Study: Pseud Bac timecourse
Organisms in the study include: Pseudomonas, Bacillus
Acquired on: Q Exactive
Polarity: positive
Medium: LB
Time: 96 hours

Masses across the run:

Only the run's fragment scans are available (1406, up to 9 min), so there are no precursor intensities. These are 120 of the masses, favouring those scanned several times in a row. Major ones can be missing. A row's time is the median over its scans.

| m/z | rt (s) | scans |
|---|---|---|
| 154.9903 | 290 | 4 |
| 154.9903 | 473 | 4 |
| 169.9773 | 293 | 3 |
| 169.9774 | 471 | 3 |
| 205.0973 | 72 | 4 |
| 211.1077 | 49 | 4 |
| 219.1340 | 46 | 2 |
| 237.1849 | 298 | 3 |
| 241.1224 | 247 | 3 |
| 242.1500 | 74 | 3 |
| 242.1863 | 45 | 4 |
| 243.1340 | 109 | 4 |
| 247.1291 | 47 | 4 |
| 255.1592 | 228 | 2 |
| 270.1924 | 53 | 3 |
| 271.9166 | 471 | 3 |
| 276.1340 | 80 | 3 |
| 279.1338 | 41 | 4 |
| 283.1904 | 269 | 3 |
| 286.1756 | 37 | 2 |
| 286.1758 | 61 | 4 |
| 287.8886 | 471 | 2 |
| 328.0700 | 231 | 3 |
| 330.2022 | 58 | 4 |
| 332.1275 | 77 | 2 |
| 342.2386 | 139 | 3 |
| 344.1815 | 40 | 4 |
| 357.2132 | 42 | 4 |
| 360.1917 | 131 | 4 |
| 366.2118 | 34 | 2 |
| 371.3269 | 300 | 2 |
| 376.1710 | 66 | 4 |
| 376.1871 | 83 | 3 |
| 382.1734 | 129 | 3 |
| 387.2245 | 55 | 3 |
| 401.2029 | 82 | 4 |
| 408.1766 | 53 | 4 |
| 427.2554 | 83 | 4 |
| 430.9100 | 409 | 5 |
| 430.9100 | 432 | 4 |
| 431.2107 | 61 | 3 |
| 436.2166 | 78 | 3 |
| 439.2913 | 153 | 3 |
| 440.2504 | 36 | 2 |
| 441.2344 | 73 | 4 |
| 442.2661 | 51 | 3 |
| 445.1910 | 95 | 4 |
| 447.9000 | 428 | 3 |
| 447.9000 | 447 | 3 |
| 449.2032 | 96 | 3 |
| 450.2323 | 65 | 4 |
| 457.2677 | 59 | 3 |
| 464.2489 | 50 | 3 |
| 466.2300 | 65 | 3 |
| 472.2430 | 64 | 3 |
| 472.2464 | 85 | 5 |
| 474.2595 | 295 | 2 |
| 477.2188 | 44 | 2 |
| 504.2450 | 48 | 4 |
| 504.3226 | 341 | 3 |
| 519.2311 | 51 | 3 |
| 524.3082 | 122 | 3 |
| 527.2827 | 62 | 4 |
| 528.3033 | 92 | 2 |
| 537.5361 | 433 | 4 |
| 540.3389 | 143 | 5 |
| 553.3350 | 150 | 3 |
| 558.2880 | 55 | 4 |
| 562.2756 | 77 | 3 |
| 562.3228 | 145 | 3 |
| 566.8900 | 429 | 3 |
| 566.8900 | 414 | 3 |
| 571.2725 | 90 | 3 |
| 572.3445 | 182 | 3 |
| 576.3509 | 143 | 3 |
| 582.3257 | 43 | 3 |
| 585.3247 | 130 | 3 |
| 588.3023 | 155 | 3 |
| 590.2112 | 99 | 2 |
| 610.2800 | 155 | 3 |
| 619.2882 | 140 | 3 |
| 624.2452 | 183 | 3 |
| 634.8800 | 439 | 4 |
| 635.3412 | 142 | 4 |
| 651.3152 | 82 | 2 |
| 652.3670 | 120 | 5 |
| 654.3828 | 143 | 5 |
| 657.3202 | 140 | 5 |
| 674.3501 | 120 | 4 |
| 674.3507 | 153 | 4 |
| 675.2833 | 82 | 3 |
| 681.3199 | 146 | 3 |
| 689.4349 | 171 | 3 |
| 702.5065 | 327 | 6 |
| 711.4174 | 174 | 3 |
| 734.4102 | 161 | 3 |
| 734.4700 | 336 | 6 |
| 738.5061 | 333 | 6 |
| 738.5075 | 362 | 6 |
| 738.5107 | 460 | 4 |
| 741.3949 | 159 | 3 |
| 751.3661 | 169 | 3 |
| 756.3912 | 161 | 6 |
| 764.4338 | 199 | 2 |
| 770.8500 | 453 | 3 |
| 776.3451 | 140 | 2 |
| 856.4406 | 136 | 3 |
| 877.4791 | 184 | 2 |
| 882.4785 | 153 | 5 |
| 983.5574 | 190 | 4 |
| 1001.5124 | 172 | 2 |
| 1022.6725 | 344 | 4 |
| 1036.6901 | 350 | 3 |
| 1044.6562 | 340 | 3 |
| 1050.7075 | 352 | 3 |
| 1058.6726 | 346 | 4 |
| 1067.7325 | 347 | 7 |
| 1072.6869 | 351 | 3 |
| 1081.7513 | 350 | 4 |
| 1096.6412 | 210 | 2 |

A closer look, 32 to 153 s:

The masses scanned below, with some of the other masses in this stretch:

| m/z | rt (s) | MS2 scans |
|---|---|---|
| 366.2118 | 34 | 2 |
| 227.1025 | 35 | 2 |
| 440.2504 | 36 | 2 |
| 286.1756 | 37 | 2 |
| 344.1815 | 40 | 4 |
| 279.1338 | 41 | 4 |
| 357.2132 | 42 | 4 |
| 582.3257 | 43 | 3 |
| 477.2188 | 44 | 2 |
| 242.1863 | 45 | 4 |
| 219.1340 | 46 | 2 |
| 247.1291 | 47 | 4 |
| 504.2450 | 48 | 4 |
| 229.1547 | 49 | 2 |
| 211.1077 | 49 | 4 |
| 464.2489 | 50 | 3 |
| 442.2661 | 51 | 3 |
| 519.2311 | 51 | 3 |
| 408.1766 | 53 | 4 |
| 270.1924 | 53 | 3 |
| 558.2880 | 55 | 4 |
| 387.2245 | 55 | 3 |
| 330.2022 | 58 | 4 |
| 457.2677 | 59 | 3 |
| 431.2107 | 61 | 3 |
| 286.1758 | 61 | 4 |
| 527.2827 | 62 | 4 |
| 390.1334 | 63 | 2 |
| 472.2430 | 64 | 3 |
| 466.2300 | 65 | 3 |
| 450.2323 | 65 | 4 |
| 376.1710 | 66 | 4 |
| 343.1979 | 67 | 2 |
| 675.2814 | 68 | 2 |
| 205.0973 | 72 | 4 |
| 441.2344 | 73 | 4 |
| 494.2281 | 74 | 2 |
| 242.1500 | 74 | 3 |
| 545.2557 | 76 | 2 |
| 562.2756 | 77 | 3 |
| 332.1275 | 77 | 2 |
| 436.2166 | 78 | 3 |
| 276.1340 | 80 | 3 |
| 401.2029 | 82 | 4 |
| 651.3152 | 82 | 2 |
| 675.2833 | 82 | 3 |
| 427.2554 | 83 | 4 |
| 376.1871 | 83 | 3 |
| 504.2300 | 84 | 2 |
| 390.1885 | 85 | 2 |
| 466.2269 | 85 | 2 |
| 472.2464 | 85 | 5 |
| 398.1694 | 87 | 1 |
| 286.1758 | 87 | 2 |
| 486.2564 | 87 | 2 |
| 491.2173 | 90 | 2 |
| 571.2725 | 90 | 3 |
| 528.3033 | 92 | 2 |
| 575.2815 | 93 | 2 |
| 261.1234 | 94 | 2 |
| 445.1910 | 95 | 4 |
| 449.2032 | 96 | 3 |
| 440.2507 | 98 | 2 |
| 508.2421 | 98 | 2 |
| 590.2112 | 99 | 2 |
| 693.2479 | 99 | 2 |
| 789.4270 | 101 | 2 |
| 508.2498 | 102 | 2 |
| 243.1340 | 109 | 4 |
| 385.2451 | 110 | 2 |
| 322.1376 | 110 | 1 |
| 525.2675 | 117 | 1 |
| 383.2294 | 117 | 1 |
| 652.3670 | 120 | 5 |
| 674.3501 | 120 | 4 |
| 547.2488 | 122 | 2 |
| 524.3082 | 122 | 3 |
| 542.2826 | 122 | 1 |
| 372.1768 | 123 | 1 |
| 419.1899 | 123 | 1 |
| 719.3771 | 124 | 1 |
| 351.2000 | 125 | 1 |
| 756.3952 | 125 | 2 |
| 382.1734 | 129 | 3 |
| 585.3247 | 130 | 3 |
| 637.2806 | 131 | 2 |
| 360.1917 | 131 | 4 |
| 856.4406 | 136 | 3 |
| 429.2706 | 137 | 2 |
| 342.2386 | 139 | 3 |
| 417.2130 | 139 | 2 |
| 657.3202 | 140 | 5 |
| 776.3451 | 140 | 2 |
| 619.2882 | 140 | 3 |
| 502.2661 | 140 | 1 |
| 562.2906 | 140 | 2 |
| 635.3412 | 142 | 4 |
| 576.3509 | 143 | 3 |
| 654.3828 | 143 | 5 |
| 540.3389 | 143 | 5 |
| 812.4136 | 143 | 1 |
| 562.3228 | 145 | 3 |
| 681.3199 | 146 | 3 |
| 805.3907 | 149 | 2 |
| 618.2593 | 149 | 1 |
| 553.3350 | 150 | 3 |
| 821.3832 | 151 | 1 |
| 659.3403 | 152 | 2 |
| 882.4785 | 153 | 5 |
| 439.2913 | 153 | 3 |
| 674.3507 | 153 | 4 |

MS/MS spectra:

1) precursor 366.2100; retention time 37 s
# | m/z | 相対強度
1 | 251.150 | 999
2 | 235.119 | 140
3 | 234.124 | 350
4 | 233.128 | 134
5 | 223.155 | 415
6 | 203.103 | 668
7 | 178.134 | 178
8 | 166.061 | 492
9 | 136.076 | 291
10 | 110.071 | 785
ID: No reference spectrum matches. No formula scored well. Low-mass fragments fit 136.076 C8H10NO+, 110.071 C5H8N3+. Often a marker: 136.076 (tyrosine immonium), 110.071 (histidine immonium); isomers are possible.

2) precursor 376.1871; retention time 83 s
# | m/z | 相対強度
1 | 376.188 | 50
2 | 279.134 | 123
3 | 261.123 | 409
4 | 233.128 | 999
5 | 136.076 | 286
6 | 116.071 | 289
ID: The ion is C19H26N3O5+. (p = 1.00).
Peaks: m/z 116.071 C5H10NO2+; m/z 136.076 C8H10NO+; m/z 233.128 C13H17N2O2+ (loss of C6H9NO3); m/z 261.123 C14H17N2O3+ (loss of C5H9NO2); m/z 279.134 C14H19N2O4+ (loss of C5H7NO); m/z 376.188 C19H26N3O5+ (precursor)

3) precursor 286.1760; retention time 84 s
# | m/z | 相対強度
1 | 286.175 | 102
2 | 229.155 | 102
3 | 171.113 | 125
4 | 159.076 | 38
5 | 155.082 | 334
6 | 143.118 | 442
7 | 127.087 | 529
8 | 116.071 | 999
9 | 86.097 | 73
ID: C13H24N3O4+; most likely C13H23N3O4 as [M+H]+. No structure assigned. (p = 1.00).
Ranked candidates for C13H23N3O4 [M+H]+: Gly-Leu-Pro, CC(C)CC(NC(=O)CN)C(=O)N1CCCC1C(=O)O, p=0.15; Gly-Ile-Pro, CCC(C)C(NC(=O)CN)C(=O)N1CCCC1C(=O)O, p=0.05; none of these, p=0.80
Peaks: m/z 86.097 C5H12N+; m/z 116.071 C5H10NO2+ (loss of C8H14N2O2); m/z 127.087 C6H11N2O+ (loss of C7H13NO3); m/z 143.118 C7H15N2O+ (loss of C6H9NO3); m/z 155.082 C7H11N2O2+ (loss of C6H13NO2); m/z 171.113 C8H15N2O2+ (loss of C5H9NO2); m/z 229.155 C11H21N2O3+ (loss of C2H3NO); m/z 286.175 C13H24N3O4+ (precursor)

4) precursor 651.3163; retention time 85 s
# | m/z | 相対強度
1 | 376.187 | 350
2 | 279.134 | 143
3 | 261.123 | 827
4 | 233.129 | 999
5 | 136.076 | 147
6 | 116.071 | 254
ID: C33H43N6O8+; most likely C33H42N6O8 as [M+H]+. No structure assigned. (p = 0.93).
Peaks: m/z 116.071 C5H10NO2+; m/z 136.076 C8H10NO+; m/z 233.129 C13H17N2O2+; m/z 261.123 C14H17N2O3+; m/z 279.134 C14H19N2O4+; m/z 376.187 C19H26N3O5+

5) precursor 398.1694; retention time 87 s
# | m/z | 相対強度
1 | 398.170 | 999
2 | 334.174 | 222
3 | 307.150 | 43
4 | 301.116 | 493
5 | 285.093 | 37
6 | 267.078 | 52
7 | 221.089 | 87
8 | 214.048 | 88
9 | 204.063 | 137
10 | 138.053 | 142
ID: [M+Na]+ of C19H25N3O5; a weak lead is Pro-Tyr-Pro, O=C(NC(Cc1ccc(O)cc1)C(=O)N1CCCC1C(=O)O)C1CCCN1 or something close to it. Another ion of the same compound would help confirm this. (p = 0.67).
Peaks: m/z 138.053 C5H9NNaO2+; m/z 204.063 C9H11NNaO3+ (loss of C10H14N2O2); m/z 214.048 C10H9NNaO3+ (loss of C9H16N2O2); m/z 221.089 C9H14N2NaO3+ (loss of C10H11NO2); m/z 301.116 C14H18N2NaO4+ (loss of C5H7NO); m/z 398.170 C19H25N3NaO5+ (precursor)

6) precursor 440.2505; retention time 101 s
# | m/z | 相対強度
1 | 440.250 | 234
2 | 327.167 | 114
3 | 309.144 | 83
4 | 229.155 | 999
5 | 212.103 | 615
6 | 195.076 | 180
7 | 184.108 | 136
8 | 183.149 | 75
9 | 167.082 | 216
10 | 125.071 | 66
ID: C20H34N5O6+; most likely C20H33N5O6 as [M+H]+. No structure assigned. (p = 0.97).
Ranked candidates for C20H33N5O6 [M+H]+: CC(C)CC(N)C(=O)N1CCCC1C(=O)NC(CC(N)=O)C(=O)N1CCCC1C(=O)O (in silico), p=0.06; CCC(C)C(N)C(=O)N1CCCC1C(=O)NC(CC(N)=O)C(=O)N1CCCC1C(=O)O (in silico), p=0.04; none of these, p=0.90
Peaks: m/z 125.071 C6H9N2O+; m/z 167.082 C8H11N2O2+; m/z 183.149 C10H19N2O+; m/z 184.108 C8H14N3O2+; m/z 195.076 C9H11N2O3+; m/z 212.103 C9H14N3O3+; m/z 229.155 C11H21N2O3+; m/z 309.144 C15H21N2O5+ (loss of C5H13N3O); m/z 327.167 C14H23N4O5+ (loss of C6H11NO); m/z 440.250 C20H34N5O6+ (precursor)

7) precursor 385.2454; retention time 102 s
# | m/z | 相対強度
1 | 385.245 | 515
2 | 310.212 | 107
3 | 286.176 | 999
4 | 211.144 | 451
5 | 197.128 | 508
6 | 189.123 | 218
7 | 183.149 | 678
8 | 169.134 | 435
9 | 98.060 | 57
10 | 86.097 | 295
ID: C18H33N4O5+; most likely C18H32N4O5 as [M+H]+. No structure assigned. (p = 0.99). Likely class: Polypeptides.
Ranked candidates for C18H32N4O5 [M+H]+: CC(C)CC(NC(=O)C1CCCN1C(=O)C(N)C(C)C)C(=O)NCC(=O)O (in silico), p=0.15; CCC(C)C(NC(=O)C1CCCN1C(=O)C(N)C(C)C)C(=O)NCC(=O)O (in silico), p=0.04; none of these, p=0.81
Peaks: m/z 86.097 C5H12N+; m/z 98.060 C5H8NO+; m/z 169.134 C9H17N2O+; m/z 183.149 C10H19N2O+; m/z 189.123 C8H17N2O3+ (loss of C10H16N2O2); m/z 197.128 C10H17N2O2+ (loss of C8H16N2O3); m/z 211.144 C11H19N2O2+ (loss of C7H14N2O3); m/z 286.176 C13H24N3O4+ (loss of C5H9NO); m/z 310.212 C16H28N3O3+ (loss of C2H5NO2); m/z 385.245 C18H33N4O5+ (precursor)

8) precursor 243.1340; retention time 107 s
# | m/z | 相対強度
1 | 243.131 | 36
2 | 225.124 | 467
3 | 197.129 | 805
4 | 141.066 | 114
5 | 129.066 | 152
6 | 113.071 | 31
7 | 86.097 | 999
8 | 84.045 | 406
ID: The ion is C11H19N2O4+. (p = 1.00). Likely class: Carboxylic acids and derivatives.
Peaks: m/z 84.045 C4H6NO+ (loss of C7H13NO3); m/z 86.097 C5H12N+ (loss of C6H7NO4); m/z 129.066 C5H9N2O2+ (loss of C6H10O2); m/z 141.066 C6H9N2O2+ (loss of C5H10O2); m/z 197.129 C10H17N2O2+ (loss of CH2O2); m/z 225.124 C11H17N2O3+ (loss of H2O)

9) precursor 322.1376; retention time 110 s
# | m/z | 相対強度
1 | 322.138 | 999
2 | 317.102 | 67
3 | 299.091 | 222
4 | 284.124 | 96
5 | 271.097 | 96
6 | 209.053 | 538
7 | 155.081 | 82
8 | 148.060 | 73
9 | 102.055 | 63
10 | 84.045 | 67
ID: C13H21N3NaO5+; most likely C13H21N3O5 as [M+Na]+. No structure assigned. (p = 0.98).
Peaks: m/z 84.045 C4H6NO+; m/z 102.055 C4H8NO2+; m/z 148.060 C5H10NO4+ (loss of C8H11N2NaO); m/z 155.081 C7H11N2O2+ (loss of C6H10NNaO3); m/z 209.053 C7H10N2NaO4+ (loss of C6H11NO); m/z 284.124 C12H18N3O5+ (loss of CH3Na); m/z 322.138 C13H21N3NaO5+ (precursor)

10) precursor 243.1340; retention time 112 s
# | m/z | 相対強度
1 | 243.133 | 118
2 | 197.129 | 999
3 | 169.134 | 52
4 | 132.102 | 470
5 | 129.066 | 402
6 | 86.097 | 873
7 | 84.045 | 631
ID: The ion is C11H19N2O4+. (p = 1.00). Likely class: Carboxylic acids and derivatives. Possibly formed in the source.
Peaks: m/z 84.045 C4H6NO+ (loss of C7H13NO3); m/z 86.097 C5H12N+ (loss of C6H7NO4); m/z 129.066 C5H9N2O2+ (loss of C6H10O2); m/z 132.102 C6H14NO2+ (loss of C5H5NO2); m/z 169.134 C9H17N2O+ (loss of C2H2O3); m/z 197.129 C10H17N2O2+ (loss of CH2O2); m/z 243.133 C11H19N2O4+ (precursor)

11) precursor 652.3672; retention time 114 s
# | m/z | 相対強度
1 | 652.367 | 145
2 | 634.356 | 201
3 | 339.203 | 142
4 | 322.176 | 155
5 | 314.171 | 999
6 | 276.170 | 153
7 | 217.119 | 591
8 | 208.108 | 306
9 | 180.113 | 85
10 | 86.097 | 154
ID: C30H50N7O9+; most likely C30H49N7O9 as [M+H]+. No structure assigned. (p = 0.98). Likely class: Polypeptides.
Ranked candidates for C30H49N7O9 [M+H]+: CC(C)CC(NC(=O)C1CCCN1C(=O)C(N)CCC(N)=O)C(=O)N1CCCC1C(=O)N1CCCC1C(=O)NC(C(=O)O)C(C)O (in silico), p=0.16; none of these, p=0.84
Peaks: m/z 86.097 C5H12N+; m/z 180.113 C9H14N3O+; m/z 208.108 C10H14N3O2+; m/z 217.119 C9H17N2O4+; m/z 276.170 C15H22N3O2+; m/z 314.171 C14H24N3O5+; m/z 322.176 C16H24N3O4+; m/z 339.203 C16H27N4O4+; m/z 634.356 C30H48N7O8+ (loss of H2O); m/z 652.367 C30H50N7O9+ (precursor)

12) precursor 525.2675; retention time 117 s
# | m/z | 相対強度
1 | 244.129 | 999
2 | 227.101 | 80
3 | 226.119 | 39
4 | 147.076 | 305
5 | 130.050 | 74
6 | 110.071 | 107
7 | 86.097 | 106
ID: The ion is C23H37N6O8+. (p = 0.93). Likely class: Polypeptides.
Peaks: m/z 86.097 C5H12N+; m/z 110.071 C5H8N3+; m/z 130.050 C5H8NO3+; m/z 147.076 C5H11N2O3+; m/z 244.129 C10H18N3O4+

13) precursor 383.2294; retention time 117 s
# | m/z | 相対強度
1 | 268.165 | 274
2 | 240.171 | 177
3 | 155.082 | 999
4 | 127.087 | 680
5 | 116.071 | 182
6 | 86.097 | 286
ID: C18H31N4O5+; most likely C18H30N4O5 as [M+H]+. No structure assigned. (p = 0.98). Likely class: Polypeptides.
Ranked candidates for C18H30N4O5 [M+H]+: CCC(C)C(NC(=O)C1CCCN1C(=O)CN)C(=O)N1CCCC1C(=O)O, p=0.18; CC(C)CC(NC(=O)C1CCCN1C(=O)CN)C(=O)N1CCCC1C(=O)O (in silico), p=0.08; none of these, p=0.74
Peaks: m/z 86.097 C5H12N+; m/z 116.071 C5H10NO2+; m/z 127.087 C6H11N2O+; m/z 155.082 C7H11N2O2+; m/z 240.171 C12H22N3O2+ (loss of C6H9NO3); m/z 268.165 C13H22N3O3+ (loss of C5H9NO2)

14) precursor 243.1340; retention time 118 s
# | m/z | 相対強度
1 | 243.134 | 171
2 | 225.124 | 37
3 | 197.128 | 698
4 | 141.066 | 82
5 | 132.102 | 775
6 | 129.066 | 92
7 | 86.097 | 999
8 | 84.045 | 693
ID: The ion is C11H19N2O4+. (p = 1.00). Likely class: Carboxylic acids and derivatives. Possibly formed in the source.
Peaks: m/z 84.045 C4H6NO+ (loss of C7H13NO3); m/z 86.097 C5H12N+ (loss of C6H7NO4); m/z 129.066 C5H9N2O2+ (loss of C6H10O2); m/z 132.102 C6H14NO2+ (loss of C5H5NO2); m/z 141.066 C6H9N2O2+ (loss of C5H10O2); m/z 197.128 C10H17N2O2+ (loss of CH2O2); m/z 243.134 C11H19N2O4+ (precursor)

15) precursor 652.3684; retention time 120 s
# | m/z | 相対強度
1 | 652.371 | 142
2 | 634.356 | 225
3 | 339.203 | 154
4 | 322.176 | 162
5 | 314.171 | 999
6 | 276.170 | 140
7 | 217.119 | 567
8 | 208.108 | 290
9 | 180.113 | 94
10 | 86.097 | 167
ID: C30H50N7O9+; most likely C30H49N7O9 as [M+H]+. No structure assigned. (p = 0.98). Likely class: Polypeptides.
Ranked candidates for C30H49N7O9 [M+H]+: CC(C)CC(NC(=O)C1CCCN1C(=O)C(N)CCC(N)=O)C(=O)N1CCCC1C(=O)N1CCCC1C(=O)NC(C(=O)O)C(C)O (in silico), p=0.16; none of these, p=0.84
Peaks: m/z 86.097 C5H12N+; m/z 180.113 C9H14N3O+; m/z 208.108 C10H14N3O2+; m/z 217.119 C9H17N2O4+; m/z 276.170 C15H22N3O2+; m/z 314.171 C14H24N3O5+; m/z 322.176 C16H24N3O4+; m/z 339.203 C16H27N4O4+; m/z 634.356 C30H48N7O8+ (loss of H2O); m/z 652.371 C30H50N7O9+ (precursor)

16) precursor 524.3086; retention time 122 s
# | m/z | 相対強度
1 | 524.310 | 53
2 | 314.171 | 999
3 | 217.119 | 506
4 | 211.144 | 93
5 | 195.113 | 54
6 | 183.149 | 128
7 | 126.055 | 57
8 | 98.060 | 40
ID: C25H42N5O7+; most likely C25H41N5O7 as [M+H]+. No structure assigned. (p = 1.00).
Ranked candidates for C25H41N5O7 [M+H]+: CCC(C)C(NC(=O)C1CCCN1)C(=O)N1CCCC1C(=O)N1CCCC1C(=O)NC(C(=O)O)C(C)O (in silico), p=0.16; CC(C)CC(NC(=O)C1CCCN1)C(=O)N1CCCC1C(=O)N1CCCC1C(=O)NC(C(=O)O)C(C)O (in silico), p=0.08; none of these, p=0.76
Peaks: m/z 98.060 C5H8NO+; m/z 126.055 C6H8NO2+; m/z 183.149 C10H19N2O+; m/z 195.113 C10H15N2O2+; m/z 211.144 C11H19N2O2+; m/z 217.119 C9H17N2O4+; m/z 314.171 C14H24N3O5+; m/z 524.310 C25H42N5O7+ (precursor)

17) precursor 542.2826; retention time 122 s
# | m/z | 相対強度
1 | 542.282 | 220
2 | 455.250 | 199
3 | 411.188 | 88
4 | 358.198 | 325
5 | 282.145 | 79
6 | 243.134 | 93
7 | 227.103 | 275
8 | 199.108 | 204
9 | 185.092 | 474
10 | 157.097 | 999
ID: C24H40N5O9+; most likely C24H39N5O9 as [M+H]+. No structure assigned. (p = 1.00). Likely class: Polypeptides.
Ranked candidates for C24H39N5O9 [M+H]+: CC(C)CC(NC(=O)C(CCC(=O)O)NC(=O)C1CCCN1C(=O)C1CCCN1C(=O)C(N)CO)C(=O)O (in silico), p=0.12; CCC(C)C(NC(=O)C(CCC(=O)O)NC(=O)C1CCCN1C(=O)C1CCCN1C(=O)C(N)CO)C(=O)O (in silico), p=0.08; none of these, p=0.80
Peaks: m/z 157.097 C7H13N2O2+; m/z 185.092 C8H13N2O3+; m/z 199.108 C9H15N2O3+; m/z 227.103 C10H15N2O4+; m/z 243.134 C11H19N2O4+; m/z 282.145 C13H20N3O4+; m/z 358.198 C16H28N3O6+ (loss of C8H12N2O3); m/z 411.188 C18H27N4O7+ (loss of C6H13NO2); m/z 455.250 C21H35N4O7+ (loss of C3H5NO2); m/z 542.282 C24H40N5O9+ (precursor)

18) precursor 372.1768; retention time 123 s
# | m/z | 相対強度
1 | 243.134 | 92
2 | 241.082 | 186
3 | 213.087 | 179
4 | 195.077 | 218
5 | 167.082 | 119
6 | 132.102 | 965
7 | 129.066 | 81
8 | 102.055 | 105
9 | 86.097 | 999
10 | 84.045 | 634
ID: The ion is C16H26N3O7+. (p = 1.00).
Ranked candidates for C16H27N3O8 [M+H-H2O]+: Glu-Glu-Leu, CC(C)CC(NC(=O)C(CCC(=O)O)NC(=O)C(N)CCC(=O)O)C(=O)O, p=0.10; Glu-Glu-Ile, CCC(C)C(NC(=O)C(CCC(=O)O)NC(=O)C(N)CCC(=O)O)C(=O)O, p=0.04; none of these, p=0.86
Peaks: m/z 84.045 C4H6NO+; m/z 86.097 C5H12N+; m/z 102.055 C4H8NO2+; m/z 129.066 C5H9N2O2+; m/z 132.102 C6H14NO2+; m/z 167.082 C8H11N2O2+; m/z 195.077 C9H11N2O3+ (loss of C7H15NO4); m/z 213.087 C9H13N2O4+ (loss of C7H13NO3); m/z 241.082 C10H13N2O5+ (loss of C6H13NO2); m/z 243.134 C11H19N2O4+ (loss of C5H7NO3)

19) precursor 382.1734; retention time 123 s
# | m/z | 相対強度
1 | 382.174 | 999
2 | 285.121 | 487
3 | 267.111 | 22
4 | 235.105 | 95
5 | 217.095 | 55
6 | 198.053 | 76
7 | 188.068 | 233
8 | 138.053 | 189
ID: [M+Na]+ of C19H25N3O4; probably Pro-Phe-Pro, O=C(NC(Cc1ccccc1)C(=O)N1CCCC1C(=O)O)C1CCCN1 or a near isomer. (p = 0.71). Likely class: Polypeptides.
Peaks: m/z 138.053 C5H9NNaO2+; m/z 188.068 C9H11NNaO2+ (loss of C10H14N2O2); m/z 198.053 C10H9NNaO2+ (loss of C9H16N2O2); m/z 217.095 C10H14N2NaO2+ (loss of C9H11NO2); m/z 235.105 C10H16N2NaO3+ (loss of C9H9NO); m/z 267.111 C14H16N2NaO2+ (loss of C5H9NO2); m/z 285.121 C14H18N2NaO3+ (loss of C5H7NO); m/z 382.174 C19H25N3NaO4+ (precursor)

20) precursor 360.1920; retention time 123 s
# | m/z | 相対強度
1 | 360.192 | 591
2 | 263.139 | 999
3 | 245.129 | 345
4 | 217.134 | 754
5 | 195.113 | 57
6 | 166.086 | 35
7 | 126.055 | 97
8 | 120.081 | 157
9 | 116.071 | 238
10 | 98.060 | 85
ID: Elutes with scan 19, and together they fit one molecule, C19H25N3O4, as [M+Na]+ there and [M+H]+ here. That would make the ion C19H26N3O4+.
Peaks: m/z 98.060 C5H8NO+; m/z 116.071 C5H10NO2+; m/z 120.081 C8H10N+; m/z 126.055 C6H8NO2+; m/z 195.113 C10H15N2O2+ (loss of C9H11NO2); m/z 217.134 C13H17N2O+ (loss of C6H9NO3); m/z 245.129 C14H17N2O2+ (loss of C5H9NO2); m/z 263.139 C14H19N2O3+ (loss of C5H7NO); m/z 360.192 C19H26N3O4+ (precursor)

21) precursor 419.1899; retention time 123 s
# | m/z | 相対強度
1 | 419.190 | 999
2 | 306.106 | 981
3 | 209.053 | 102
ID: C18H28N4NaO6+; most likely C18H28N4O6 as [M+Na]+. No structure assigned. (p = 0.96).
Ranked candidates for C18H28N4O6 [M+Na]+: CCC(C)C(NC(=O)C1CCCN1C(=O)CNC(=O)C1CCC(=O)N1)C(=O)O (in silico), p=0.10; CC(C)CC(NC(=O)C1CCCN1C(=O)CNC(=O)C1CCC(=O)N1)C(=O)O (in silico), p=0.04; none of these, p=0.86
Peaks: m/z 209.053 C7H10N2NaO4+; m/z 306.106 C12H17N3NaO5+ (loss of C6H11NO); m/z 419.190 C18H28N4NaO6+ (precursor)

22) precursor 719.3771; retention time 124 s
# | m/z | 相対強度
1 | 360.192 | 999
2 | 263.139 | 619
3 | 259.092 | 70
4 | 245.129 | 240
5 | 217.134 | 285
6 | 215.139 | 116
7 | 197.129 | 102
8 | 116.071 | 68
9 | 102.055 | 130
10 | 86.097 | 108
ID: The ion is C38H51N6O8+. (p = 0.98). Likely class: Polypeptides.
Peaks: m/z 86.097 C5H12N+; m/z 102.055 C4H8NO2+; m/z 116.071 C5H10NO2+; m/z 197.129 C10H17N2O2+; m/z 215.139 C10H19N2O3+; m/z 217.134 C13H17N2O+; m/z 245.129 C14H17N2O2+; m/z 259.092 C10H15N2O6+; m/z 263.139 C14H19N2O3+; m/z 360.192 C19H26N3O4+

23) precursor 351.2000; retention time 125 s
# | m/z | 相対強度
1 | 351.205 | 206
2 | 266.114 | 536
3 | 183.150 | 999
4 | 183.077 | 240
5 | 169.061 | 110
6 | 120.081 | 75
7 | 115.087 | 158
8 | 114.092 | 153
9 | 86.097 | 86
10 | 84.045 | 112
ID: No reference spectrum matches. No formula scored well. Low-mass fragments fit 169.061 C7H9N2O3+, 120.081 C8H10N+, 115.087 C5H11N2O+, 114.092 C6H12NO+, 86.097 C5H12N+, 84.045 C4H6NO+.

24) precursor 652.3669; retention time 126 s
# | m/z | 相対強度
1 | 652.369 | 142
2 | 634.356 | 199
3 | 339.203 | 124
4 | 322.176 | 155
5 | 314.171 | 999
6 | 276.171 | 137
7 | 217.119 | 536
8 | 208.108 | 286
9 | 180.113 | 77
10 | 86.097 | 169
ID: C30H50N7O9+; most likely C30H49N7O9 as [M+H]+. No structure assigned. (p = 0.98).
Ranked candidates for C30H49N7O9 [M+H]+: CC(C)CC(NC(=O)C1CCCN1C(=O)C(N)CCC(N)=O)C(=O)N1CCCC1C(=O)N1CCCC1C(=O)NC(C(=O)O)C(C)O (in silico), p=0.16; none of these, p=0.84
Peaks: m/z 86.097 C5H12N+; m/z 180.113 C9H14N3O+; m/z 208.108 C10H14N3O2+; m/z 217.119 C9H17N2O4+; m/z 276.171 C15H22N3O2+; m/z 314.171 C14H24N3O5+; m/z 322.176 C16H24N3O4+; m/z 339.203 C16H27N4O4+; m/z 634.356 C30H48N7O8+ (loss of H2O); m/z 652.369 C30H50N7O9+ (precursor)

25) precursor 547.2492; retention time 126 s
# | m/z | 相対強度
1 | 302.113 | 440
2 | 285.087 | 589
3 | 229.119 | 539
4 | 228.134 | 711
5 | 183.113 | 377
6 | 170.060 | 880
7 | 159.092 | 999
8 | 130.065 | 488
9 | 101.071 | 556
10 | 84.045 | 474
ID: C25H35N6O8+; most likely C25H34N6O8 as [M+H]+. No structure assigned. (p = 1.00). Likely class: Polypeptides.
Ranked candidates for C25H34N6O8 [M+H]+: CC(C)C(NC(=O)C(CCC(N)=O)NC(=O)C(CC(=O)O)NC(=O)C(N)Cc1c[nH]c2ccccc12)C(=O)O (in silico), p=0.22; none of these, p=0.78
Peaks: m/z 84.045 C4H6NO+; m/z 101.071 C4H9N2O+; m/z 130.065 C9H8N+; m/z 159.092 C10H11N2+; m/z 170.060 C11H8NO+; m/z 183.113 C9H15N2O2+; m/z 228.134 C10H18N3O3+; m/z 229.119 C10H17N2O4+; m/z 285.087 C15H13N2O4+; m/z 302.113 C15H16N3O4+

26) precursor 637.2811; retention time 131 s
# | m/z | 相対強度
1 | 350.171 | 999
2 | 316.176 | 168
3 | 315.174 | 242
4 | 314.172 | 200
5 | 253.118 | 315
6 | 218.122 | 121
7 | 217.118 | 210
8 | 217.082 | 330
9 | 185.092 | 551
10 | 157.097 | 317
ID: C28H41N6O11+; most likely C28H40N6O11 as [M+H]+. No structure assigned. (p = 0.95). Likely class: Polypeptides.
Ranked candidates for C28H40N6O11 [M+H]+: CC(NC(=O)C(CC(=O)O)NC(=O)C(N)C(C)O)C(=O)N1CCCC1C(=O)NC(CO)C(=O)NC(Cc1ccccc1)C(=O)O (in silico), p=0.10; none of these, p=0.90
Peaks: m/z 157.097 C7H13N2O2+; m/z 185.092 C8H13N2O3+; m/z 217.118 C9H17N2O4+; m/z 253.118 C12H17N2O4+; m/z 314.172 C14H24N3O5+; m/z 315.174 C23H23O+; m/z 350.171 C17H24N3O5+

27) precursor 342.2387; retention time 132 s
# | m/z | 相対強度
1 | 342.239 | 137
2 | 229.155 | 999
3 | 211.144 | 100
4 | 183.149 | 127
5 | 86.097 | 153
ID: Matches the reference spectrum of diprotin A. Formula C17H31N3O4, ion [M+H]+, structure CCC(C)C(N)C(=O)N1CCCC1C(=O)NC(C(=O)O)C(C)CC. Stereochemistry is not determined. Belongs to Carboxylic acids and derivatives.
Peaks: m/z 86.097 C5H12N+; m/z 183.149 C10H19N2O+ (loss of C7H13NO3); m/z 211.144 C11H19N2O2+ (loss of C6H13NO2); m/z 229.155 C11H21N2O3+ (loss of C6H11NO); m/z 342.239 C17H32N3O4+ (precursor)

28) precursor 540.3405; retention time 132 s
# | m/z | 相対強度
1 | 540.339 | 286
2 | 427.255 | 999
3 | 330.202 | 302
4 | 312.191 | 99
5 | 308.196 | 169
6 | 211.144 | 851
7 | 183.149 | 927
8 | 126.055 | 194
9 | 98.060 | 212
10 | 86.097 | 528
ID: C26H46N5O7+; most likely C26H45N5O7 as [M+H]+. No structure assigned. (p = 1.00). Likely class: Polypeptides.
Ranked candidates for C26H45N5O7 [M+H]+: CCC(C)C(N)C(=O)N1CCCC1C(=O)N1CCCC1C(=O)NC(CC(C)C)C(=O)NC(C(=O)O)C(C)O, p=0.46; CCC(C)C(N)C(=O)N1CCCC1C(=O)N1CCCC1C(=O)NC(C(=O)NC(C(=O)O)C(C)O)C(C)CC (in silico), p=0.04; CC(C)CC(N)C(=O)N1CCCC1C(=O)N1CCCC1C(=O)NC(CC(C)C)C(=O)NC(C(=O)O)C(C)O (in silico), p=0.03; none of these, p=0.47
Peaks: m/z 86.097 C5H12N+; m/z 98.060 C5H8NO+; m/z 126.055 C6H8NO2+; m/z 183.149 C10H19N2O+; m/z 211.144 C11H19N2O2+; m/z 308.196 C16H26N3O3+; m/z 312.191 C15H26N3O4+; m/z 330.202 C15H28N3O5+; m/z 427.255 C20H35N4O6+ (loss of C6H11NO); m/z 540.339 C26H46N5O7+ (precursor)

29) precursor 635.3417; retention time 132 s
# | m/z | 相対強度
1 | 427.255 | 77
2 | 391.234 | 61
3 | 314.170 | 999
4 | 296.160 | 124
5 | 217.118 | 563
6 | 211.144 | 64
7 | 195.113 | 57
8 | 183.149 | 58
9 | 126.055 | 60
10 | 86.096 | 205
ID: C30H47N6O9+; most likely C30H46N6O9 as [M+H]+. No structure assigned. (p = 0.94).
Ranked candidates for C30H46N6O9 [M+H]+: CC(C)CC(NC(=O)C1CCCN1C(=O)C1CCC(=O)N1)C(=O)N1CCCC1C(=O)N1CCCC1C(=O)NC(C(=O)O)C(C)O (in silico), p=0.13; CCC(C)C(NC(=O)C1CCCN1C(=O)C1CCC(=O)N1)C(=O)N1CCCC1C(=O)N1CCCC1C(=O)NC(C(=O)O)C(C)O (in silico), p=0.03; none of these, p=0.84
Peaks: m/z 86.096 C5H12N+; m/z 126.055 C6H8NO2+; m/z 183.149 C10H19N2O+; m/z 195.113 C10H15N2O2+; m/z 211.144 C11H19N2O2+; m/z 217.118 C9H17N2O4+; m/z 296.160 C14H22N3O4+; m/z 314.170 C14H24N3O5+; m/z 427.255 C20H35N4O6+

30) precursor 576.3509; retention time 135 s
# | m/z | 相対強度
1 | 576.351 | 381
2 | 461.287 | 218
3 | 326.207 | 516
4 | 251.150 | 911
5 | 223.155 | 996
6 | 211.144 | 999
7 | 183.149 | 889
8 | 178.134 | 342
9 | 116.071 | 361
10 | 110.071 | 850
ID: C28H46N7O6+; most likely C28H45N7O6 as [M+H]+. No structure assigned. (p = 0.99). Likely class: Polypeptides.
Peaks: m/z 110.071 C5H8N3+; m/z 116.071 C5H10NO2+; m/z 178.134 C10H16N3+; m/z 183.149 C10H19N2O+; m/z 211.144 C11H19N2O2+; m/z 223.155 C11H19N4O+; m/z 251.150 C12H19N4O2+; m/z 326.207 C16H28N3O4+; m/z 461.287 C23H37N6O4+ (loss of C5H9NO2); m/z 576.351 C28H46N7O6+ (precursor)

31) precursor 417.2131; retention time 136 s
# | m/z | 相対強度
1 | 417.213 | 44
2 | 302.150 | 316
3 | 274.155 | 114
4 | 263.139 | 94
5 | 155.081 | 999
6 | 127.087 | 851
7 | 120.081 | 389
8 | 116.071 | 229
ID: C21H29N4O5+; most likely C21H28N4O5 as [M+H]+. No structure assigned. (p = 0.99). Likely class: Polypeptides.
Ranked candidates for C21H28N4O5 [M+H]+: NCC(=O)N1CCCC1C(=O)NC(Cc1ccccc1)C(=O)N1CCCC1C(=O)O (in silico), p=0.21; none of these, p=0.79
Peaks: m/z 116.071 C5H10NO2+; m/z 120.081 C8H10N+; m/z 127.087 C6H11N2O+; m/z 155.081 C7H11N2O2+; m/z 263.139 C14H19N2O3+ (loss of C7H10N2O2); m/z 274.155 C15H20N3O2+ (loss of C6H9NO3); m/z 302.150 C16H20N3O3+ (loss of C5H9NO2); m/z 417.213 C21H29N4O5+ (precursor)

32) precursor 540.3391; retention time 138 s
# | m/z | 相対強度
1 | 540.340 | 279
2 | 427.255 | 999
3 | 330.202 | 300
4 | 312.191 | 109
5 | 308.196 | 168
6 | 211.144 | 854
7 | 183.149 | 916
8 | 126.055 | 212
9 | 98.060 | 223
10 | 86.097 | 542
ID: C26H46N5O7+; most likely C26H45N5O7 as [M+H]+. No structure assigned. (p = 1.00). Likely class: Polypeptides.
Ranked candidates for C26H45N5O7 [M+H]+: CCC(C)C(N)C(=O)N1CCCC1C(=O)N1CCCC1C(=O)NC(CC(C)C)C(=O)NC(C(=O)O)C(C)O, p=0.46; CCC(C)C(N)C(=O)N1CCCC1C(=O)N1CCCC1C(=O)NC(C(=O)NC(C(=O)O)C(C)O)C(C)CC (in silico), p=0.04; CC(C)CC(N)C(=O)N1CCCC1C(=O)N1CCCC1C(=O)NC(CC(C)C)C(=O)NC(C(=O)O)C(C)O (in silico), p=0.03; none of these, p=0.47
Peaks: m/z 86.097 C5H12N+; m/z 98.060 C5H8NO+; m/z 126.055 C6H8NO2+; m/z 183.149 C10H19N2O+; m/z 211.144 C11H19N2O2+; m/z 308.196 C16H26N3O3+; m/z 312.191 C15H26N3O4+; m/z 330.202 C15H28N3O5+; m/z 427.255 C20H35N4O6+ (loss of C6H11NO); m/z 540.340 C26H46N5O7+ (precursor)

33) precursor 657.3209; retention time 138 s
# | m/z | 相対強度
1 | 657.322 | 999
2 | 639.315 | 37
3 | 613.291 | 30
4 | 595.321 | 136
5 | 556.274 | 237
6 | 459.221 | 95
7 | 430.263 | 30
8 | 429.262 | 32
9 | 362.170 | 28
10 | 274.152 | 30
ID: C30H46N6NaO9+; most likely C30H46N6O9 as [M+Na]+. No structure assigned. (p = 0.97).
Ranked candidates for C30H46N6O9 [M+Na]+: CC(C)CC(NC(=O)C1CCCN1C(=O)C1CCC(=O)N1)C(=O)N1CCCC1C(=O)N1CCCC1C(=O)NC(C(=O)O)C(C)O (in silico), p=0.13; CCC(C)C(NC(=O)C1CCCN1C(=O)C1CCC(=O)N1)C(=O)N1CCCC1C(=O)N1CCCC1C(=O)NC(C(=O)O)C(C)O (in silico), p=0.07; none of these, p=0.80
Peaks: m/z 274.152 C10H20N5O4+; m/z 430.263 C17H37N5NaO6+; m/z 556.274 C26H39N5NaO7+ (loss of C4H7NO2); m/z 595.321 C29H44N6NaO6+ (loss of CH2O3); m/z 657.322 C30H46N6NaO9+ (precursor)

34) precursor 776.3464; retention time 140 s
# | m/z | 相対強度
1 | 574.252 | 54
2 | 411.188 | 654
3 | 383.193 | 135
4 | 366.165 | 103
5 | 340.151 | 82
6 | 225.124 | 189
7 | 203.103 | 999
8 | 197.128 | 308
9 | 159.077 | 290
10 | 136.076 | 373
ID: C35H50N7O13+; most likely C35H49N7O13 as [M+H]+. No structure assigned. (p = 0.97). Likely class: Polypeptides.
Peaks: m/z 136.076 C8H10NO+; m/z 159.077 C6H11N2O3+; m/z 197.128 C10H17N2O2+; m/z 203.103 C8H15N2O4+; m/z 225.124 C11H17N2O3+

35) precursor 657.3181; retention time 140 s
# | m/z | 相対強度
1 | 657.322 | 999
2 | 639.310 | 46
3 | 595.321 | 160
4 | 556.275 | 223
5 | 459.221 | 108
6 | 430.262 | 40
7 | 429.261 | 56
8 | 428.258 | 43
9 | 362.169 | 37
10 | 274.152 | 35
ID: C36H45ClF3N4O2+ fits the precursor's mass; [M+H]+ of C36H44ClF3N4O2. Structure not assigned.
Peaks: m/z 274.152 C13H19F3N3+; m/z 556.275 C34H38ClFN4+•; m/z 595.321 C34H45ClFN4O2+ (loss of C2F2); m/z 639.310 C36H43ClF3N4O+ (loss of H2O); m/z 657.322 C36H45ClF3N4O2+ (precursor)

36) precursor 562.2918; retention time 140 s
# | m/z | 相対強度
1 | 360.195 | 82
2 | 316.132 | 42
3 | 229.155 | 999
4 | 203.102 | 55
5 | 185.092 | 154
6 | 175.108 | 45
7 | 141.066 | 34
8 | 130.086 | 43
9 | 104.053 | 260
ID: C24H44N5O8S+; most likely C24H43N5O8S as [M+H]+. No structure assigned. (p = 0.90).
Peaks: m/z 104.053 C4H10NS+; m/z 130.086 C6H12NO2+; m/z 175.108 C7H15N2O3+; m/z 185.092 C8H13N2O3+; m/z 203.102 C8H15N2O4+; m/z 229.155 C11H21N2O3+; m/z 316.132 C13H22N3O4S+; m/z 360.195 C16H30N3O4S+

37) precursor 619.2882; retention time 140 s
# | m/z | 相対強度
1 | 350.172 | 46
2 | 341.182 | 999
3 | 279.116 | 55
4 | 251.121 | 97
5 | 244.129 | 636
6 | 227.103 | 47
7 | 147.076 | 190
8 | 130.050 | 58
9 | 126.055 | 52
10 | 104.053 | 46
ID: C29H43N6O7S+; most likely C29H42N6O7S as [M+H]+. No structure assigned. (p = 0.98).
Ranked candidates for C29H42N6O7S [M+H]+: CSCCC(N)C(=O)NC(Cc1ccccc1)C(=O)N1CCCC1C(=O)N1CCCC1C(=O)NC(CCC(N)=O)C(=O)O (in silico), p=0.22; none of these, p=0.78
Peaks: m/z 104.053 C4H10NS+; m/z 126.055 C6H8NO2+; m/z 130.050 C5H8NO3+; m/z 147.076 C5H11N2O3+; m/z 227.103 C10H15N2O4+; m/z 244.129 C10H18N3O4+; m/z 251.121 C13H19N2OS+; m/z 341.182 C15H25N4O5+; m/z 350.172 C17H24N3O5+

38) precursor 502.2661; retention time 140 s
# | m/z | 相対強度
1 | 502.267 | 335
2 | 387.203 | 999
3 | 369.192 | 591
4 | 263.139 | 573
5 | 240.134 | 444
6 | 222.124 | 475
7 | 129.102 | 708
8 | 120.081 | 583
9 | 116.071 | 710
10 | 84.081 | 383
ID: C25H36N5O6+; most likely C25H35N5O6 as [M+H]+. No structure assigned. (p = 0.95).
Ranked candidates for C25H35N5O6 [M+H]+: NCCCCC(NC(=O)C1CCC(=O)N1)C(=O)NC(Cc1ccccc1)C(=O)N1CCCC1C(=O)O (in silico), p=0.20; none of these, p=0.80
Peaks: m/z 84.081 C5H10N+; m/z 116.071 C5H10NO2+; m/z 120.081 C8H10N+; m/z 129.102 C6H13N2O+; m/z 222.124 C11H16N3O2+; m/z 240.134 C11H18N3O3+; m/z 263.139 C14H19N2O3+; m/z 369.192 C20H25N4O3+ (loss of C5H11NO3); m/z 387.203 C20H27N4O4+ (loss of C5H9NO2); m/z 502.267 C25H36N5O6+ (precursor)

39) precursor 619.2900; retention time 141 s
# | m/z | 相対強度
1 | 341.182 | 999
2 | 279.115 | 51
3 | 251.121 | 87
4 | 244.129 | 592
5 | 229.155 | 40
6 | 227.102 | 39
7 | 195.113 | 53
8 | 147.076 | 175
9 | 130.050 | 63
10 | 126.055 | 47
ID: C29H43N6O7S+; most likely C29H42N6O7S as [M+H]+. No structure assigned. (p = 0.98).
Ranked candidates for C29H42N6O7S [M+H]+: CSCCC(N)C(=O)NC(Cc1ccccc1)C(=O)N1CCCC1C(=O)N1CCCC1C(=O)NC(CCC(N)=O)C(=O)O (in silico), p=0.22; none of these, p=0.78
Peaks: m/z 126.055 C6H8NO2+; m/z 130.050 C5H8NO3+; m/z 147.076 C5H11N2O3+; m/z 195.113 C10H15N2O2+; m/z 229.155 C11H21N2O3+; m/z 244.129 C10H18N3O4+; m/z 251.121 C13H19N2OS+; m/z 341.182 C15H25N4O5+

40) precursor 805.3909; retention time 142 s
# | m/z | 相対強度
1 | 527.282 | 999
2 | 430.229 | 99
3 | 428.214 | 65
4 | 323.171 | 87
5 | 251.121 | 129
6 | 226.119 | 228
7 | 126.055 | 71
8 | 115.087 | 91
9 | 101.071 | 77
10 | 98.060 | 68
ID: C37H57N8O10S+; most likely C37H56N8O10S as [M+H]+. No structure assigned. (p = 0.93).
Ranked candidates for C37H56N8O10S [M+H]+: CSCCC(N)C(=O)NC(Cc1ccccc1)C(=O)N1CCCC1C(=O)N1CCCC1C(=O)NC(CCC(N)=O)C(=O)NC(CO)C(=O)NC(C(=O)O)C(C)C (in silico), p=0.19; none of these, p=0.81
Peaks: m/z 98.060 C5H8NO+; m/z 101.071 C4H9N2O+; m/z 115.087 C5H11N2O+; m/z 126.055 C6H8NO2+; m/z 226.119 C10H16N3O3+

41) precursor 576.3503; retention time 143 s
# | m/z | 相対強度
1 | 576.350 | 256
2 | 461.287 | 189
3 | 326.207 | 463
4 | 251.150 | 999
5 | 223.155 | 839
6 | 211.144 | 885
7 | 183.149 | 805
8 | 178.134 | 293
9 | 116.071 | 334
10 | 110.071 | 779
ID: C28H46N7O6+; most likely C28H45N7O6 as [M+H]+. No structure assigned. (p = 0.99).
Peaks: m/z 110.071 C5H8N3+; m/z 116.071 C5H10NO2+; m/z 178.134 C10H16N3+; m/z 183.149 C10H19N2O+; m/z 211.144 C11H19N2O2+; m/z 223.155 C11H19N4O+; m/z 251.150 C12H19N4O2+; m/z 326.207 C16H28N3O4+; m/z 461.287 C23H37N6O4+ (loss of C5H9NO2); m/z 576.350 C28H46N7O6+ (precursor)

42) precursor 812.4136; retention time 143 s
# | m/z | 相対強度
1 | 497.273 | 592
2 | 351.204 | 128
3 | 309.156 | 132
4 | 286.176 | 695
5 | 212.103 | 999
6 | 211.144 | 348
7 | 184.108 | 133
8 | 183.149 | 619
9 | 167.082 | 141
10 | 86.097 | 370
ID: The ion is C35H58N9O13+. (p = 0.94).
Peaks: m/z 86.097 C5H12N+; m/z 167.082 C8H11N2O2+; m/z 183.149 C10H19N2O+; m/z 184.108 C8H14N3O2+; m/z 211.144 C11H19N2O2+; m/z 212.103 C9H14N3O3+; m/z 286.176 C13H24N3O4+

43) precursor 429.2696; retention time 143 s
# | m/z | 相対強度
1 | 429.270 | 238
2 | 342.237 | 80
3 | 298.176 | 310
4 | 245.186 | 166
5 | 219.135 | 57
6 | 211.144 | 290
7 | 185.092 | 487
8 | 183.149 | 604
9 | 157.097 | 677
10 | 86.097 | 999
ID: C20H37N4O6+; most likely C20H36N4O6 as [M+H]+. No structure assigned. (p = 0.92).
Peaks: m/z 86.097 C5H12N+; m/z 157.097 C7H13N2O2+; m/z 183.149 C10H19N2O+; m/z 185.092 C8H13N2O3+; m/z 211.144 C11H19N2O2+; m/z 219.135 C9H19N2O4+; m/z 245.186 C12H25N2O3+ (loss of C8H12N2O3); m/z 298.176 C14H24N3O4+ (loss of C6H13NO2); m/z 429.270 C20H37N4O6+ (precursor)

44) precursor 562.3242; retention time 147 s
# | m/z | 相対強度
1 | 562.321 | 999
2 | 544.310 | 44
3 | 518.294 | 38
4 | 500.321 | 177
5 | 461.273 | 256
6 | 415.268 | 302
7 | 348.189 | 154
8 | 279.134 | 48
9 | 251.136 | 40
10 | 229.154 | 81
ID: This mass peaks at the same time as that of scan 28, and together they fit one molecule, C26H45N5O7, as [M+H]+ there and [M+Na]+ here. [M+Na]+ of C26H45N5O7; a weak lead is CCC(C)C(N)C(=O)N1CCCC1C(=O)N1CCCC1C(=O)NC(CC(C)C)C(=O)NC(C(=O)O)C(C)O or something close to it. (p = 0.52). Likely class: Polypeptides.
Ranked candidates for C26H45N5O7 [M+Na]+: CCC(C)C(N)C(=O)N1CCCC1C(=O)N1CCCC1C(=O)NC(CC(C)C)C(=O)NC(C(=O)O)C(C)O, p=0.26; CCC(C)C(N)C(=O)N1CCCC1C(=O)N1CCCC1C(=O)NC(C(=O)NC(C(=O)O)C(C)O)C(C)CC (in silico), p=0.05; CC(C)CC(N)C(=O)N1CCCC1C(=O)N1CCCC1C(=O)NC(CC(C)C)C(=O)NC(C(=O)O)C(C)O (in silico), p=0.03; CCC(C)C(NC(=O)C1CCCN1C(=O)C1CCCN1C(=O)C(N)CC(C)C)C(=O)NC(C(=O)O)C(C)O (in silico), p=0.03; none of these, p=0.63
Peaks: m/z 229.154 C11H21N2O3+; m/z 279.134 C14H19N2O4+; m/z 461.273 C22H38N4NaO5+ (loss of C4H7NO2); m/z 500.321 C25H43N5NaO4+ (loss of CH2O3); m/z 518.294 C24H41N5NaO6+ (loss of C2H4O); m/z 544.310 C26H43N5NaO6+ (loss of H2O); m/z 562.321 C26H45N5NaO7+ (precursor)

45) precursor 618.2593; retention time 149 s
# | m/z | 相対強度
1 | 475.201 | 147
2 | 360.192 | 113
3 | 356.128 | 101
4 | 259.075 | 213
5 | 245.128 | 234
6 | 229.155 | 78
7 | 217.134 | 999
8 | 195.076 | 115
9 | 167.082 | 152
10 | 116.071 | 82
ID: C29H40N5O8S+; most likely C29H39N5O8S as [M+H]+. No structure assigned. (p = 0.98). Likely class: Polypeptides.
Ranked candidates for C29H39N5O8S [M+H]+: CS(=O)CCC(NC(=O)C1CCC(=O)N1)C(=O)N1CCCC1C(=O)NC(Cc1ccccc1)C(=O)N1CCCC1C(=O)O (in silico), p=0.14; none of these, p=0.86
Peaks: m/z 116.071 C5H10NO2+; m/z 167.082 C8H11N2O2+; m/z 195.076 C9H11N2O3+; m/z 217.134 C13H17N2O+; m/z 229.155 C11H21N2O3+; m/z 245.128 C14H17N2O2+; m/z 356.128 C15H22N3O5S+; m/z 475.201 C23H31N4O5S+ (loss of C6H9NO3)

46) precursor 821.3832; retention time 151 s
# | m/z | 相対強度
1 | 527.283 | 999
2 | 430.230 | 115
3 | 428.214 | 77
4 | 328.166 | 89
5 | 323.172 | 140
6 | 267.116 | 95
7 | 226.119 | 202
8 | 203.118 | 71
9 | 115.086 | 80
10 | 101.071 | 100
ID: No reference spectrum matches. No formula scored well. Low-mass fragments fit 115.086 C5H11N2O+, 101.071 C4H9N2O+.

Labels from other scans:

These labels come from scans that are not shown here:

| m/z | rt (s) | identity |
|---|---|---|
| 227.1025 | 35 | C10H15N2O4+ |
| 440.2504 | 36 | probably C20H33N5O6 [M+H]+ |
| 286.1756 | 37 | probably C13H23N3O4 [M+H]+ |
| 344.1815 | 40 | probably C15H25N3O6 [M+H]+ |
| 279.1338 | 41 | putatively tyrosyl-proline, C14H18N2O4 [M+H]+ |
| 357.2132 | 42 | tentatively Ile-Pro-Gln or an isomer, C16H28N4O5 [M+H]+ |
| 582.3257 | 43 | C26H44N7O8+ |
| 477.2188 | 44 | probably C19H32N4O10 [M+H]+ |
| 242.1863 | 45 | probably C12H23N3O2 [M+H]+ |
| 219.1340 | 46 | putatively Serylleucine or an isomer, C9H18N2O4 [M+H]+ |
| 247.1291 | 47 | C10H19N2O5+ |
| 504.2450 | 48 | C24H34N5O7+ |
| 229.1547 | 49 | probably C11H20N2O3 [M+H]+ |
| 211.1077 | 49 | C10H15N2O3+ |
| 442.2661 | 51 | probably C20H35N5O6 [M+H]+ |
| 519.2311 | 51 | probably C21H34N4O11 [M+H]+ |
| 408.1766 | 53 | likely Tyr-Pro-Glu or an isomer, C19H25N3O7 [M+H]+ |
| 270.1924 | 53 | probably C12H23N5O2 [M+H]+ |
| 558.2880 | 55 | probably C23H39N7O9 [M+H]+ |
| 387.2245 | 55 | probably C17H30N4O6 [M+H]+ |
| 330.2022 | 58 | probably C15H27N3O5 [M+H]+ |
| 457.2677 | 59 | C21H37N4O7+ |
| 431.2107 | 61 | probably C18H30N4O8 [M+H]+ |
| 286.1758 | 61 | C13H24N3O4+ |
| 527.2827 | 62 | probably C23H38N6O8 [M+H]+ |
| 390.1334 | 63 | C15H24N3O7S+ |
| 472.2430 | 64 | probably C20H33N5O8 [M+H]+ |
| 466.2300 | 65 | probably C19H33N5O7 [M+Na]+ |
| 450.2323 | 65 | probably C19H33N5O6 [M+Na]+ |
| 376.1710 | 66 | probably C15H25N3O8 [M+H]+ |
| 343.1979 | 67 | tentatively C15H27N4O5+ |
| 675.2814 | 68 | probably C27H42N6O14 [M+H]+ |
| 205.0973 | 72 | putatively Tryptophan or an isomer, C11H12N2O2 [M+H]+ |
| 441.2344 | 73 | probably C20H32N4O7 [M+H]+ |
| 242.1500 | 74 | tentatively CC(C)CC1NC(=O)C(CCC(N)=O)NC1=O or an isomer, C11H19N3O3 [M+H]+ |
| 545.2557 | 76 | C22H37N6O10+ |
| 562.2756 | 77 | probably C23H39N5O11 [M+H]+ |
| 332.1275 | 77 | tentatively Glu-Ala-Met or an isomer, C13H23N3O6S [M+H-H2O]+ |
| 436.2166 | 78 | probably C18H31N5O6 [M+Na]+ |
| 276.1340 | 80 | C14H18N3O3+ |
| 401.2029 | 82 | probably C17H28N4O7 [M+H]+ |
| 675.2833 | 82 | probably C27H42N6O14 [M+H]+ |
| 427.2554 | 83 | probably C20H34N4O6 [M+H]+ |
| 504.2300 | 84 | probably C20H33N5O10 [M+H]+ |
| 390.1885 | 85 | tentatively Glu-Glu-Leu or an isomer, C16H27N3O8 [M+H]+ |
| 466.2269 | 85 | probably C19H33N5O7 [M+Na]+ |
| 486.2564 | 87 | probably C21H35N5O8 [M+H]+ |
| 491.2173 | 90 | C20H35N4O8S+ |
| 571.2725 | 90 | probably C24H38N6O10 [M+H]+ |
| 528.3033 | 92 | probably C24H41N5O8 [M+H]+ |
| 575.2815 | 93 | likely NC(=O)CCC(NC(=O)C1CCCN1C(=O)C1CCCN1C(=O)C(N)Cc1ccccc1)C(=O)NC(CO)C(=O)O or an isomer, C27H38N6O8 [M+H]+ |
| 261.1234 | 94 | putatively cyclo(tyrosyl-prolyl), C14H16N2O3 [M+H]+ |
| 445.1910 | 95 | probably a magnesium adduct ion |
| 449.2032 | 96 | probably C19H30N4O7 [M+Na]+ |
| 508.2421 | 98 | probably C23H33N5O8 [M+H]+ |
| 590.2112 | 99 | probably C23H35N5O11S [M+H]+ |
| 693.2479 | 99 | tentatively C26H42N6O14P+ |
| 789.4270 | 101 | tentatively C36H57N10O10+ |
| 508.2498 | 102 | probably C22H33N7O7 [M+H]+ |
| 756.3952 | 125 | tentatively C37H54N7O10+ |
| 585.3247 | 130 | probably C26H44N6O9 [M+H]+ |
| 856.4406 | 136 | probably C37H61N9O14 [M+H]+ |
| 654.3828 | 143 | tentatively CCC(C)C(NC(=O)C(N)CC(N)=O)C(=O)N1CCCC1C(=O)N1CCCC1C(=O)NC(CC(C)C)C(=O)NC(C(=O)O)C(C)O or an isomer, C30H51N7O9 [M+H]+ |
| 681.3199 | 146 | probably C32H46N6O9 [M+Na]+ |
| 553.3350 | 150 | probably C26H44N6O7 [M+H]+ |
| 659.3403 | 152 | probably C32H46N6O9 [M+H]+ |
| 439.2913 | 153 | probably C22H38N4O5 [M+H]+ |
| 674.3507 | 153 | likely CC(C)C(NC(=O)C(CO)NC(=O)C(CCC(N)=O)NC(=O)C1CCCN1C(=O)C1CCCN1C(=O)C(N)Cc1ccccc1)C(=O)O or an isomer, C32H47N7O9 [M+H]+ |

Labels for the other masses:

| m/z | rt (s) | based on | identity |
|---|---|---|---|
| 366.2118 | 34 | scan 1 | not assigned |
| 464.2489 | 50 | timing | probably [M+Na]+ of the molecule that gives 442.2661 (C20H35N5O6) |
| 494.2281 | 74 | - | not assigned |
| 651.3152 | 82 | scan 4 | probably C33H42N6O8 [M+H]+ |
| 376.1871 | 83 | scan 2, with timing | probably [M+H]+ of the molecule that gives 398.1694 (tentatively Pro-Tyr-Pro or an isomer) |
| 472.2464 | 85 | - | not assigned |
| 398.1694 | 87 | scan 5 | tentatively Pro-Tyr-Pro or an isomer, C19H25N3O5 [M+Na]+ |
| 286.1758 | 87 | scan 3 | probably C13H23N3O4 [M+H]+ |
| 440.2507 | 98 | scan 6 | probably C20H33N5O6 [M+H]+ |
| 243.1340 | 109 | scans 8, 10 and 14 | C11H19N2O4+ |
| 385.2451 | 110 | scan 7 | probably C18H32N4O5 [M+H]+ |
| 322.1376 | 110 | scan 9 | probably C13H21N3O5 [M+Na]+ |
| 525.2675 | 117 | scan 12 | C23H37N6O8+ |
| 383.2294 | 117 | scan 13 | probably C18H30N4O5 [M+H]+ |
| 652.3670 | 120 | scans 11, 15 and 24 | probably C30H49N7O9 [M+H]+ |
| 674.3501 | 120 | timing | probably [M+Na]+ of the molecule that gives 652.3670 (C30H49N7O9) |
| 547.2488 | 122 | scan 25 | probably C25H34N6O8 [M+H]+ |
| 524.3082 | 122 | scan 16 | probably C25H41N5O7 [M+H]+ |
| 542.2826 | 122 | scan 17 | probably C24H39N5O9 [M+H]+ |
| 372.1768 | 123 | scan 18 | C16H26N3O7+ |
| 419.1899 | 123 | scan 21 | probably C18H28N4O6 [M+Na]+ |
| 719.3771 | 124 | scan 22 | C38H51N6O8+ |
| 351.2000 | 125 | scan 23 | not assigned |
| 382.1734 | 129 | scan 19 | likely Pro-Phe-Pro or an isomer, C19H25N3O4 [M+Na]+ |
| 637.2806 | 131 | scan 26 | probably C28H40N6O11 [M+H]+ |
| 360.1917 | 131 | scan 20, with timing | probably [M+H]+ of the molecule that gives 382.1734 (likely Pro-Phe-Pro or an isomer) |
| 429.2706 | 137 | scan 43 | probably C20H36N4O6 [M+H]+ |
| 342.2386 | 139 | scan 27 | putatively diprotin A or an isomer, C17H31N3O4 [M+H]+ |
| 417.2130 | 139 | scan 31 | probably C21H28N4O5 [M+H]+ |
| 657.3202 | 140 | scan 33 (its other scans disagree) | probably C30H46N6O9 [M+Na]+ |
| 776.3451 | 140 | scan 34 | probably C35H49N7O13 [M+H]+ |
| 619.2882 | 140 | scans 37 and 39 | probably C29H42N6O7S [M+H]+ |
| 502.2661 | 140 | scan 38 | probably C25H35N5O6 [M+H]+ |
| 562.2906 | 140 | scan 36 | probably C24H43N5O8S [M+H]+ |
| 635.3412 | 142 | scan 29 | probably C30H46N6O9 [M+H]+ |
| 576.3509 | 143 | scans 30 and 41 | probably C28H45N7O6 [M+H]+ |
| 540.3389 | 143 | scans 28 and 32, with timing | probably [M+H]+ of the molecule that gives 562.3228 (C26H45N5O7) |
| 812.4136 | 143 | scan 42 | C35H58N9O13+ |
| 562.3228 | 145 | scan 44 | tentatively CCC(C)C(N)C(=O)N1CCCC1C(=O)N1CCCC1C(=O)NC(CC(C)C)C(=O)NC(C(=O)O)C(C)O or an isomer, C26H45N5O7 [M+Na]+ |
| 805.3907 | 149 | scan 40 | probably C37H56N8O10S [M+H]+ |
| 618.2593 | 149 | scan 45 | probably C29H39N5O8S [M+H]+ |
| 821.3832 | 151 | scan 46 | not assigned |
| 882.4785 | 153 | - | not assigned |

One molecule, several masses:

- At 51 s, 2 masses probably come from one molecule, C20H35N5O6: 442.2661 [M+H]+ and 464.2489 [M+Na]+.
- At 87 s, 2 masses probably come from one molecule, tentatively Pro-Tyr-Pro or an isomer (C19H25N3O5): 398.1694 [M+Na]+ and 376.1871 [M+H]+.
- At 120 s, 2 masses probably come from one molecule, C30H49N7O9: 652.3670 [M+H]+ and 674.3501 [M+Na]+.
- At 129 s, 2 masses probably come from one molecule, likely Pro-Phe-Pro or an isomer (C19H25N3O4): 382.1734 [M+Na]+ and 360.1917 [M+H]+.
- At 145 s, 2 masses probably come from one molecule, tentatively CCC(C)C(N)C(=O)N1CCCC1C(=O)N1CCCC1C(=O)NC(CC(C)C)C(=O)NC(C(=O)O)C(C)O or an isomer (C26H45N5O7): 562.3228 [M+Na]+ and 540.3389 [M+H]+.